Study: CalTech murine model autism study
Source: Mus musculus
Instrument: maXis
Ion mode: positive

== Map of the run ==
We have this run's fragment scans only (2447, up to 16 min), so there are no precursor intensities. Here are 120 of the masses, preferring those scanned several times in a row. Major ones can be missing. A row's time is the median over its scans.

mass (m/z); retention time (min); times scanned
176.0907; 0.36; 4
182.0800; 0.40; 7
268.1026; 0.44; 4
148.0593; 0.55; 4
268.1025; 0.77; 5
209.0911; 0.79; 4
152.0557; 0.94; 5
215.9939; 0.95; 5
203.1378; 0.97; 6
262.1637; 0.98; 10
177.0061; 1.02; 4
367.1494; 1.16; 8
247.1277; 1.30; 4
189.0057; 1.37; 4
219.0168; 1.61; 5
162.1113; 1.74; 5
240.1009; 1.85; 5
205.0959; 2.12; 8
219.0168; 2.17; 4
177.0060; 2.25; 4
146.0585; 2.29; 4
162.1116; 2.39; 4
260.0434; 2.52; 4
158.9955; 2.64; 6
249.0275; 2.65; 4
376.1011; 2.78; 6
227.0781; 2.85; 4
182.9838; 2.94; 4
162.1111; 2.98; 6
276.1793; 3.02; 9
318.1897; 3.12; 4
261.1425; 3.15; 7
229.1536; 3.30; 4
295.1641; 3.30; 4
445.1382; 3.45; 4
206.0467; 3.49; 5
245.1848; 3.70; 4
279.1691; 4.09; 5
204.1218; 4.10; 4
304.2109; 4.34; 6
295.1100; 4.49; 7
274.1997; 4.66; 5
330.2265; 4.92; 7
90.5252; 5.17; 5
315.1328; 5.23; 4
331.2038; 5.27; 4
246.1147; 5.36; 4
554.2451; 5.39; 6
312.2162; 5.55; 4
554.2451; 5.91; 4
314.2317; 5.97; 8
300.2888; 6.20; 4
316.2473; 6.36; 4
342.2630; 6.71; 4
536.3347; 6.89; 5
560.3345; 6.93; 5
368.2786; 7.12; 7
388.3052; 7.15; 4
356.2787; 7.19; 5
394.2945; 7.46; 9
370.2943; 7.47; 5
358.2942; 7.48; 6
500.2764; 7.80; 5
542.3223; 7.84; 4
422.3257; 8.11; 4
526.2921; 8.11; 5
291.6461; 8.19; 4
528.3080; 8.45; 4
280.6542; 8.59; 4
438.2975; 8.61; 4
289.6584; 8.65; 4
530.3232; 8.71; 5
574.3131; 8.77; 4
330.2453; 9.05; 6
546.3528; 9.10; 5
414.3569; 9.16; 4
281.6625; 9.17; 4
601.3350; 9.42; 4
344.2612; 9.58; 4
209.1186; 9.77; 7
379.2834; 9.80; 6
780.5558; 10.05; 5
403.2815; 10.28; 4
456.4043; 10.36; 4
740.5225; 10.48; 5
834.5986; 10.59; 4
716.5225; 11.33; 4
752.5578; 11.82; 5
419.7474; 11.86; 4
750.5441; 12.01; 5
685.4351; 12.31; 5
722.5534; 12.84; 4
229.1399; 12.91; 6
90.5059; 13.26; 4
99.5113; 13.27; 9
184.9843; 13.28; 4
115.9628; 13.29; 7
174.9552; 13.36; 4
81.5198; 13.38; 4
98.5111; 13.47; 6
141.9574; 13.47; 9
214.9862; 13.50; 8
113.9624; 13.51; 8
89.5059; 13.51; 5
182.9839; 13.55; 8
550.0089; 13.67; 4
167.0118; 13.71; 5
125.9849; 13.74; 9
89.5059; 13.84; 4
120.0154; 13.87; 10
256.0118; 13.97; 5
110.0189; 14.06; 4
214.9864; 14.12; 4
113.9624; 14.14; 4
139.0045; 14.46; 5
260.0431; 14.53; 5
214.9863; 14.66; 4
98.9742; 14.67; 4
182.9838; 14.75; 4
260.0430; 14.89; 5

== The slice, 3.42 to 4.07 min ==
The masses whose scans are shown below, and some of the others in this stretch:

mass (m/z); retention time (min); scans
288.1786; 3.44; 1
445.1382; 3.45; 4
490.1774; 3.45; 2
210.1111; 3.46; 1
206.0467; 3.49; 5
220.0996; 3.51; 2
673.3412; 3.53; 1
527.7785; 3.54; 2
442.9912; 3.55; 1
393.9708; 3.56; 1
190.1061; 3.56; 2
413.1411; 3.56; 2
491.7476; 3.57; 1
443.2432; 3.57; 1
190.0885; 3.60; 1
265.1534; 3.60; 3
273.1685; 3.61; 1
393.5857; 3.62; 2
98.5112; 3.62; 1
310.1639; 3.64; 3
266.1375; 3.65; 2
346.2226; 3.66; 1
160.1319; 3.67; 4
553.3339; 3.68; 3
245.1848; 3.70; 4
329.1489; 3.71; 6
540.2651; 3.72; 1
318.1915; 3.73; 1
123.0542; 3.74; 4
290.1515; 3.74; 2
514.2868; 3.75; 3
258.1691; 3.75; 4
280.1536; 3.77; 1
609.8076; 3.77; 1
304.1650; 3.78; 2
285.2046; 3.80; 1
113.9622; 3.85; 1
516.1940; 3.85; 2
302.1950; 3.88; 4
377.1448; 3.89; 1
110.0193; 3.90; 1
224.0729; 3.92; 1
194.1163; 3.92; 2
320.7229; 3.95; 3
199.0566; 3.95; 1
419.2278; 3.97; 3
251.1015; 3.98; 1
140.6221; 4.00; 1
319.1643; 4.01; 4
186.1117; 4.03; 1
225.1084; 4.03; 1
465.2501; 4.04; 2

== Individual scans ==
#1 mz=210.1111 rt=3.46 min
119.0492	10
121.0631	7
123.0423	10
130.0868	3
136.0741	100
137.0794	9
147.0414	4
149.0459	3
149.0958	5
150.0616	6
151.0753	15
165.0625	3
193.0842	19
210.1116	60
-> C11H15NO3, [M+H]+: Tyrosine ethyl ester or an isomer (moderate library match). CCOC(=O)C(N)Cc1ccc(O)cc1. Class: Organic acids and derivatives / Carboxylic acids and derivatives.
Peak assignments: 119.0492 C8H7O+ loss of C3H9NO2; 121.0631 C8H9O+ loss of C3H7NO2; 123.0423 C7H7O2+ loss of C4H9NO; 136.0741 C8H10NO+ loss of C3H6O2; 151.0753 C9H11O2+ loss of C2H5NO; 193.0842 C11H13O3+ loss of NH3; 210.1116 C11H16NO3+ precursor

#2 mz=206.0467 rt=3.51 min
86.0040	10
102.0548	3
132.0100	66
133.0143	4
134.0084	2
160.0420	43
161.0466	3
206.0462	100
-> Likely formula C7H11NO4S ([M+H]+, ion C7H12NO4S+). Class: Carboxylic acids and derivatives.
Structure candidates for C7H11NO4S [M+H]+, most likely first: 18% 2-ethoxycarbonyl-1,3-thiazolidine-4-carboxylic acid, CCOC(=O)C1NC(C(=O)O)CS1; 9% CC(C(=O)O)C1NC(C(=O)O)CS1 (in silico); 73% none of these
Peak assignments: 86.0040 C3H4NS+; 102.0548 C4H8NO2+; 132.0100 C4H6NO2S+ loss of C3H6O2; 160.0420 C6H10NO2S+ loss of CH2O2; 206.0462 C7H12NO4S+ precursor

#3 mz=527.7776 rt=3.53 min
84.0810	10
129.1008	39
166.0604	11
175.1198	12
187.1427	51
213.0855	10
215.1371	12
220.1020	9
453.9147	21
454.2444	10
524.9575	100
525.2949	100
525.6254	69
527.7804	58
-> Small ions: 84.0810 C5H10N+. No formula scored well. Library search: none.

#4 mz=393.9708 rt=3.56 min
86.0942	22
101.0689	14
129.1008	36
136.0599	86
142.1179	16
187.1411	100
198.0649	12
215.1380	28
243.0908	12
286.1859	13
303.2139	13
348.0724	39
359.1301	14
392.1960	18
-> No formula scored well. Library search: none.

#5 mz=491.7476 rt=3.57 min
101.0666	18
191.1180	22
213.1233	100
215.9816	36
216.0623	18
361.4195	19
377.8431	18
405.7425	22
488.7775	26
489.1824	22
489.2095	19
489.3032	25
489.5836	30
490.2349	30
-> No formula scored well. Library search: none.

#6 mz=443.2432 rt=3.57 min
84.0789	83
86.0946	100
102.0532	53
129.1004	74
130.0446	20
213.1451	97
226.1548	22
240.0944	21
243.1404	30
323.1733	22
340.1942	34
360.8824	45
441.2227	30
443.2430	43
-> Small ions: 102.0532 C4H8NO2+, 86.0946 C5H12N+, 84.0789 C5H10N+. Often a marker: 86.0946 (leucine or isoleucine immonium), 84.0789 (lysine or pipecolate immonium); isomers are possible. No formula scored well. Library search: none.

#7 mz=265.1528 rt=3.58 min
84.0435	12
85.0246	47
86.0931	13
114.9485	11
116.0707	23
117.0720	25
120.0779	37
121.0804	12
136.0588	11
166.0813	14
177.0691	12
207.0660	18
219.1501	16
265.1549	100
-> Composition C14H21N2O3+; not identified further. A better scan would help confirm this.

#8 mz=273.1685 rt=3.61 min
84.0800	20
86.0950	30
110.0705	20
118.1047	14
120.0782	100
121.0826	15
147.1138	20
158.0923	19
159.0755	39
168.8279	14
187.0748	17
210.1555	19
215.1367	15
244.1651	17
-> Small ions: 86.0950 C5H12N+, 84.0800 C5H10N+. Often a marker: 86.0950 (leucine or isoleucine immonium), 84.0800 (lysine or pipecolate immonium); isomers are possible. No formula scored well. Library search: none.

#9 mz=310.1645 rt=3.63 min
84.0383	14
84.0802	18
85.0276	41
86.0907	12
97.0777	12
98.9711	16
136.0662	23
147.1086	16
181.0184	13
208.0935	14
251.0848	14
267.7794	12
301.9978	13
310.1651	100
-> Best ion formula, uncertain: C16H24NO5+. A better scan would help confirm this. Much of the strong signal is not assigned to this ion.

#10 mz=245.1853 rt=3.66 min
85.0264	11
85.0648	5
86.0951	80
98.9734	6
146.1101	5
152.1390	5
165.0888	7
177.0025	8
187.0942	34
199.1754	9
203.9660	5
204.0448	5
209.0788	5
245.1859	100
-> Likely formula C12H24N2O3 ([M+H]+, ion C12H25N2O3+). Class: Carboxylic acids and derivatives.
Structure candidates for C12H24N2O3 [M+H]+, most likely first: 6% H-Leu-Ile-OH, CCC(C)C(NC(=O)C(N)CC(C)C)C(=O)O; 5% Leucylleucine, CC(C)CC(N)C(=O)NC(CC(C)C)C(=O)O; 89% none of these
Peak assignments: 85.0648 C5H9O+; 86.0951 C5H12N+; 245.1859 C12H25N2O3+ precursor

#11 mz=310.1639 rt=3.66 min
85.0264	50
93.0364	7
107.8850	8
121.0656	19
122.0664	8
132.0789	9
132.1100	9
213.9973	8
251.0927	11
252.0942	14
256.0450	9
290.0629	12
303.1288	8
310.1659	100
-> No formula scored well. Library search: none.

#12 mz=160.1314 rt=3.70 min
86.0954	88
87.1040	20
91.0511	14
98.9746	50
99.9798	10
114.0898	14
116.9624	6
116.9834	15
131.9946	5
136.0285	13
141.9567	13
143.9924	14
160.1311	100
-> Composition C8H18NO2+; not identified further.

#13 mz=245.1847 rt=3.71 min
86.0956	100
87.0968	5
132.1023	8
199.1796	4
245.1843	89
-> Likely formula C12H24N2O3 ([M+H]+, ion C12H25N2O3+). Class: Carboxylic acids and derivatives. A better scan would help confirm this.
Peak assignments: 86.0956 C5H12N+; 199.1796 C11H23N2O+ loss of CH2O2; 245.1843 C12H25N2O3+ precursor

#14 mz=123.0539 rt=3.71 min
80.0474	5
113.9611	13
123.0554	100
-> Best ion formula, uncertain: C6H7N2O+. A better scan would help confirm this.

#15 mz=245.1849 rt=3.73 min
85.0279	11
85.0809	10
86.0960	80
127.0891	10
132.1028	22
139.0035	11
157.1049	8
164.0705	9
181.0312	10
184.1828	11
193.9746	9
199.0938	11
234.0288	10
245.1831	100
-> Likely formula C12H24N2O3 ([M+H]+, ion C12H25N2O3+).

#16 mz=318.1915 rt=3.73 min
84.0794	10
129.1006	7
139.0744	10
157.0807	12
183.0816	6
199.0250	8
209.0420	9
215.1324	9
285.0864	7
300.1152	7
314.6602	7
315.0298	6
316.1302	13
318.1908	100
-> Best ion formula, uncertain: C15H28NO6+. A better scan would help confirm this.

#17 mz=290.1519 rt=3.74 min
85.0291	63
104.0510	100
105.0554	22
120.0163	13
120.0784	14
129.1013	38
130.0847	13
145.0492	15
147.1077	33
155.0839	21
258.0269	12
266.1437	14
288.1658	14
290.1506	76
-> Small ions: 85.0291 C4H5O2+. No formula scored well. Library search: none.

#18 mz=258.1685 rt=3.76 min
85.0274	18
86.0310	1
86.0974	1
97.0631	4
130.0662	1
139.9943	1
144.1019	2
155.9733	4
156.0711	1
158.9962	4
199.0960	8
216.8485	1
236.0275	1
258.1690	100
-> [M+H]+ of CAR 6:1, C13H23NO4 (rule-based lipid annotation).
Peak assignments: 85.0274 C4H5O2+; 97.0631 C6H9O+; 144.1019 C7H14NO2+; 199.0960 C10H15O4+ loss of C3H9N; 258.1690 C13H24NO4+ precursor

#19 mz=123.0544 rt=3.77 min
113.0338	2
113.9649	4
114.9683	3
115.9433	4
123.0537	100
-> Best ion formula, uncertain: C6H7N2O+. A better scan would help confirm this.

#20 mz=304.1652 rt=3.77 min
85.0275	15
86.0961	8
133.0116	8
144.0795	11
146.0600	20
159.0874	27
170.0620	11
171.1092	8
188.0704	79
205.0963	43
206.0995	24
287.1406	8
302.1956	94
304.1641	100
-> Best ion formula, uncertain: C16H22N3O3+. Class: Carboxylic acids and derivatives.
Peak assignments: 85.0275 C4H5O2+; 86.0961 C5H12N+; 144.0795 C10H10N+; 146.0600 C9H8NO+; 188.0704 C11H10NO2+; 205.0963 C11H13N2O2+ loss of C5H9NO; 304.1641 C16H22N3O3+ precursor

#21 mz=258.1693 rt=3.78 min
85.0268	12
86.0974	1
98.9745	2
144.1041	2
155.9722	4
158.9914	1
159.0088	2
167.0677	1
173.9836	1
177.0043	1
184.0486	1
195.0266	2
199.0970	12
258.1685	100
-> Composition C13H24NO4+; not identified further.

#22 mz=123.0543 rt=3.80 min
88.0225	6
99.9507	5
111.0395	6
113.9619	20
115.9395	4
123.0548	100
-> Best ion formula, uncertain: C6H7N2O+. A better scan would help confirm this.

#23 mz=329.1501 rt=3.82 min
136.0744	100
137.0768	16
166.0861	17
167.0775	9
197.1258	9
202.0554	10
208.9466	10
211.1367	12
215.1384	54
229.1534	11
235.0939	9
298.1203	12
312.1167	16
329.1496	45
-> Tentatively Tyr-Phe, NC(Cc1ccc(O)cc1)C(=O)NC(Cc1ccccc1)C(=O)O or a related isomer (C18H20N2O4, [M+H]+).

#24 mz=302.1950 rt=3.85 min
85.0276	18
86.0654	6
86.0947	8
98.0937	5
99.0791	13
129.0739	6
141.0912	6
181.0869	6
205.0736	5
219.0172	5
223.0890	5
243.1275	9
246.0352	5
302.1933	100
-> Best ion formula, uncertain: C15H28NO5+.

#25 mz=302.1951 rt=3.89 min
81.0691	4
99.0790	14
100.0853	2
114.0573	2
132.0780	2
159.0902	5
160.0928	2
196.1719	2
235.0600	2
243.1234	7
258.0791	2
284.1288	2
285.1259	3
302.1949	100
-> Best ion formula, uncertain: C15H28NO5+. A better scan would help confirm this.

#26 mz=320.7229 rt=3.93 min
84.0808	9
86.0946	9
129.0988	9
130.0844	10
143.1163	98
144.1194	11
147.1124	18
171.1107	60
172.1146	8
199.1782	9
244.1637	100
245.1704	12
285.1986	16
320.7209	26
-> Small ions: 86.0946 C5H12N+, 84.0808 C5H10N+. No formula scored well. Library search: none.

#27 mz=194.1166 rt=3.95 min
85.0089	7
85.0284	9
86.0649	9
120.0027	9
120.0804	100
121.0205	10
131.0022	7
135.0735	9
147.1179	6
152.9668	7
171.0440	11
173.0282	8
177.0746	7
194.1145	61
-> Likely formula C11H15NO2 ([M+H]+, ion C11H16NO2+).
Structure candidates for C11H15NO2 [M+H]+, most likely first: 6% Ethyl L-phenylalanate, CCOC(=O)C(N)Cc1ccccc1; 4% COCCc1ccc(NC(C)=O)cc1 (in silico); 90% none of these
Peak assignments: 85.0284 C4H5O2+; 120.0804 C8H10N+ loss of C3H6O2; 194.1145 C11H16NO2+ precursor

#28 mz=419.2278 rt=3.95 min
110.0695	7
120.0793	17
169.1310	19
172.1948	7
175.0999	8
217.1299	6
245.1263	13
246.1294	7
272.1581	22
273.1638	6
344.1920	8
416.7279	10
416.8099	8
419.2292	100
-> Best ion formula, uncertain: C21H31N4O5+.

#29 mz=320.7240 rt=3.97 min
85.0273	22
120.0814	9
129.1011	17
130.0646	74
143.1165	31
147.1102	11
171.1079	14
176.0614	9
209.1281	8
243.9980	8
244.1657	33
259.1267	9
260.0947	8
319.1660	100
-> No formula scored well. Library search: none.

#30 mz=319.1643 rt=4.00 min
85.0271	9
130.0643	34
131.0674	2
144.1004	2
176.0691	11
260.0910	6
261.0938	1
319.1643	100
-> [M+H]+ of C17H22N2O4; best candidate, uncertain: C[N+](C)(C)CC(CC(=O)[O-])OC(=O)Cc1c[nH]c2ccccc12. Class: Indoles and derivatives.
Structure candidates for C17H22N2O4 [M+H]+, most likely first: 62% C[N+](C)(C)CC(CC(=O)[O-])OC(=O)Cc1c[nH]c2ccccc12; 38% none of these
Peak assignments: 85.0271 C4H5O2+; 130.0643 C9H8N+; 144.1004 C7H14NO2+; 176.0691 C10H10NO2+; 260.0910 C14H14NO4+ loss of C3H9N; 319.1643 C17H23N2O4+ precursor

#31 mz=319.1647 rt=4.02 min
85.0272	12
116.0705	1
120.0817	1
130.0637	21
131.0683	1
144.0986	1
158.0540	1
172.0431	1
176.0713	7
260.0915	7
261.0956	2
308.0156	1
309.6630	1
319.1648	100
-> [M+H]+ of C17H22N2O4; best candidate, uncertain: C[N+](C)(C)CC(CC(=O)[O-])OC(=O)Cc1c[nH]c2ccccc12. Class: Indoles and derivatives.
Structure candidates for C17H22N2O4 [M+H]+, most likely first: 62% C[N+](C)(C)CC(CC(=O)[O-])OC(=O)Cc1c[nH]c2ccccc12; 38% none of these
Peak assignments: 85.0272 C4H5O2+; 116.0705 C5H10NO2+; 130.0637 C9H8N+; 260.0915 C14H14NO4+ loss of C3H9N; 319.1648 C17H23N2O4+ precursor

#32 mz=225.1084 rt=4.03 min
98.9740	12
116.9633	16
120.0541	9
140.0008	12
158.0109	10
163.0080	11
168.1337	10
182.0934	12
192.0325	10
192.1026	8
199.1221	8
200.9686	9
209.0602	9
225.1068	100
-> Best ion formula, uncertain: C10H18NaO4+. Another ion of the same compound would help confirm this.

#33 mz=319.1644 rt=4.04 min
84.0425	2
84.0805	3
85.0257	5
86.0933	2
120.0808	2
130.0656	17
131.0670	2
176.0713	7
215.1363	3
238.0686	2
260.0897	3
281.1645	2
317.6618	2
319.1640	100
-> Likely formula C17H22N2O4 ([M+H]+, ion C17H23N2O4+).

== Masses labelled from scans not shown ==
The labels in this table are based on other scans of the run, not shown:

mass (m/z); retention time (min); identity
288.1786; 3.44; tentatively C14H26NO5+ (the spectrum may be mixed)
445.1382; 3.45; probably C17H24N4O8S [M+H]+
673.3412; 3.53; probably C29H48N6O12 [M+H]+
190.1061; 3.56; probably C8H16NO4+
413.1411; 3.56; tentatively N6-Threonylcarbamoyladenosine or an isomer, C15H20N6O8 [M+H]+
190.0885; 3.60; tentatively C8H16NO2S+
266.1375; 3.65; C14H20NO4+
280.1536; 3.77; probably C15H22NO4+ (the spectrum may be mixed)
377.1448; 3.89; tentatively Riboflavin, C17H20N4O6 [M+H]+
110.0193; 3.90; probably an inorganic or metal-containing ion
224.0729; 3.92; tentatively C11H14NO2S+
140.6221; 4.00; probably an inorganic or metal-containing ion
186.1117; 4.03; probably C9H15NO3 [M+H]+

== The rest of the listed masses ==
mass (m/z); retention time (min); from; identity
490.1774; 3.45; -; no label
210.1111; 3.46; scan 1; tentatively Tyrosine ethyl ester or an isomer, C11H15NO3 [M+H]+
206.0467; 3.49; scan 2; probably C7H11NO4S [M+H]+
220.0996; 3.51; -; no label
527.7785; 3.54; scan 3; no label
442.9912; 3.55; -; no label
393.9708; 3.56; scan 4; no label
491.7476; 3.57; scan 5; no label
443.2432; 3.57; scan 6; no label
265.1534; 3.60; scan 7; probably C14H21N2O3+
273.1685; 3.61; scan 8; no label
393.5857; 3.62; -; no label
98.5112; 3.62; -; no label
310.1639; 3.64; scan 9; tentatively C16H24NO5+ (the spectrum may be mixed)
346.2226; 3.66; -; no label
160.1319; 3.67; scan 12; probably C8H18NO2+
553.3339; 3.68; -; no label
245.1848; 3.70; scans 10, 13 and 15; probably C12H24N2O3 [M+H]+
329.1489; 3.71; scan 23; tentatively Tyr-Phe or an isomer, C18H20N2O4 [M+H]+
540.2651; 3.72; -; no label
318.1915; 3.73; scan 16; tentatively C15H28NO6+
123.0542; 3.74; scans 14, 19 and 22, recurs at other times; tentatively C6H7N2O+ (perhaps background, or a peak's tail)
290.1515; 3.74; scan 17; no label
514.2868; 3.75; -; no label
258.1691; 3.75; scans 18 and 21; CAR 6:1, C13H23NO4 [M+H]+
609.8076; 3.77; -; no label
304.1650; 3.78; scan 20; tentatively C16H22N3O3+
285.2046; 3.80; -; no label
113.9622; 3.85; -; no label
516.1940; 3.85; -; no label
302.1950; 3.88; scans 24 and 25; tentatively C15H28NO5+
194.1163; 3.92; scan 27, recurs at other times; probably C11H15NO2 [M+H]+ (perhaps background, or a peak's tail)
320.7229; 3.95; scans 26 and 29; no label
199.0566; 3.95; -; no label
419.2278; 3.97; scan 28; tentatively C21H31N4O5+
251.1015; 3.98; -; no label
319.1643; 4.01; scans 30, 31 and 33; tentatively C[N+](C)(C)CC(CC(=O)[O-])OC(=O)Cc1c[nH]c2ccccc12, C17H22N2O4 [M+H]+
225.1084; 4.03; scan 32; tentatively C10H18NaO4+
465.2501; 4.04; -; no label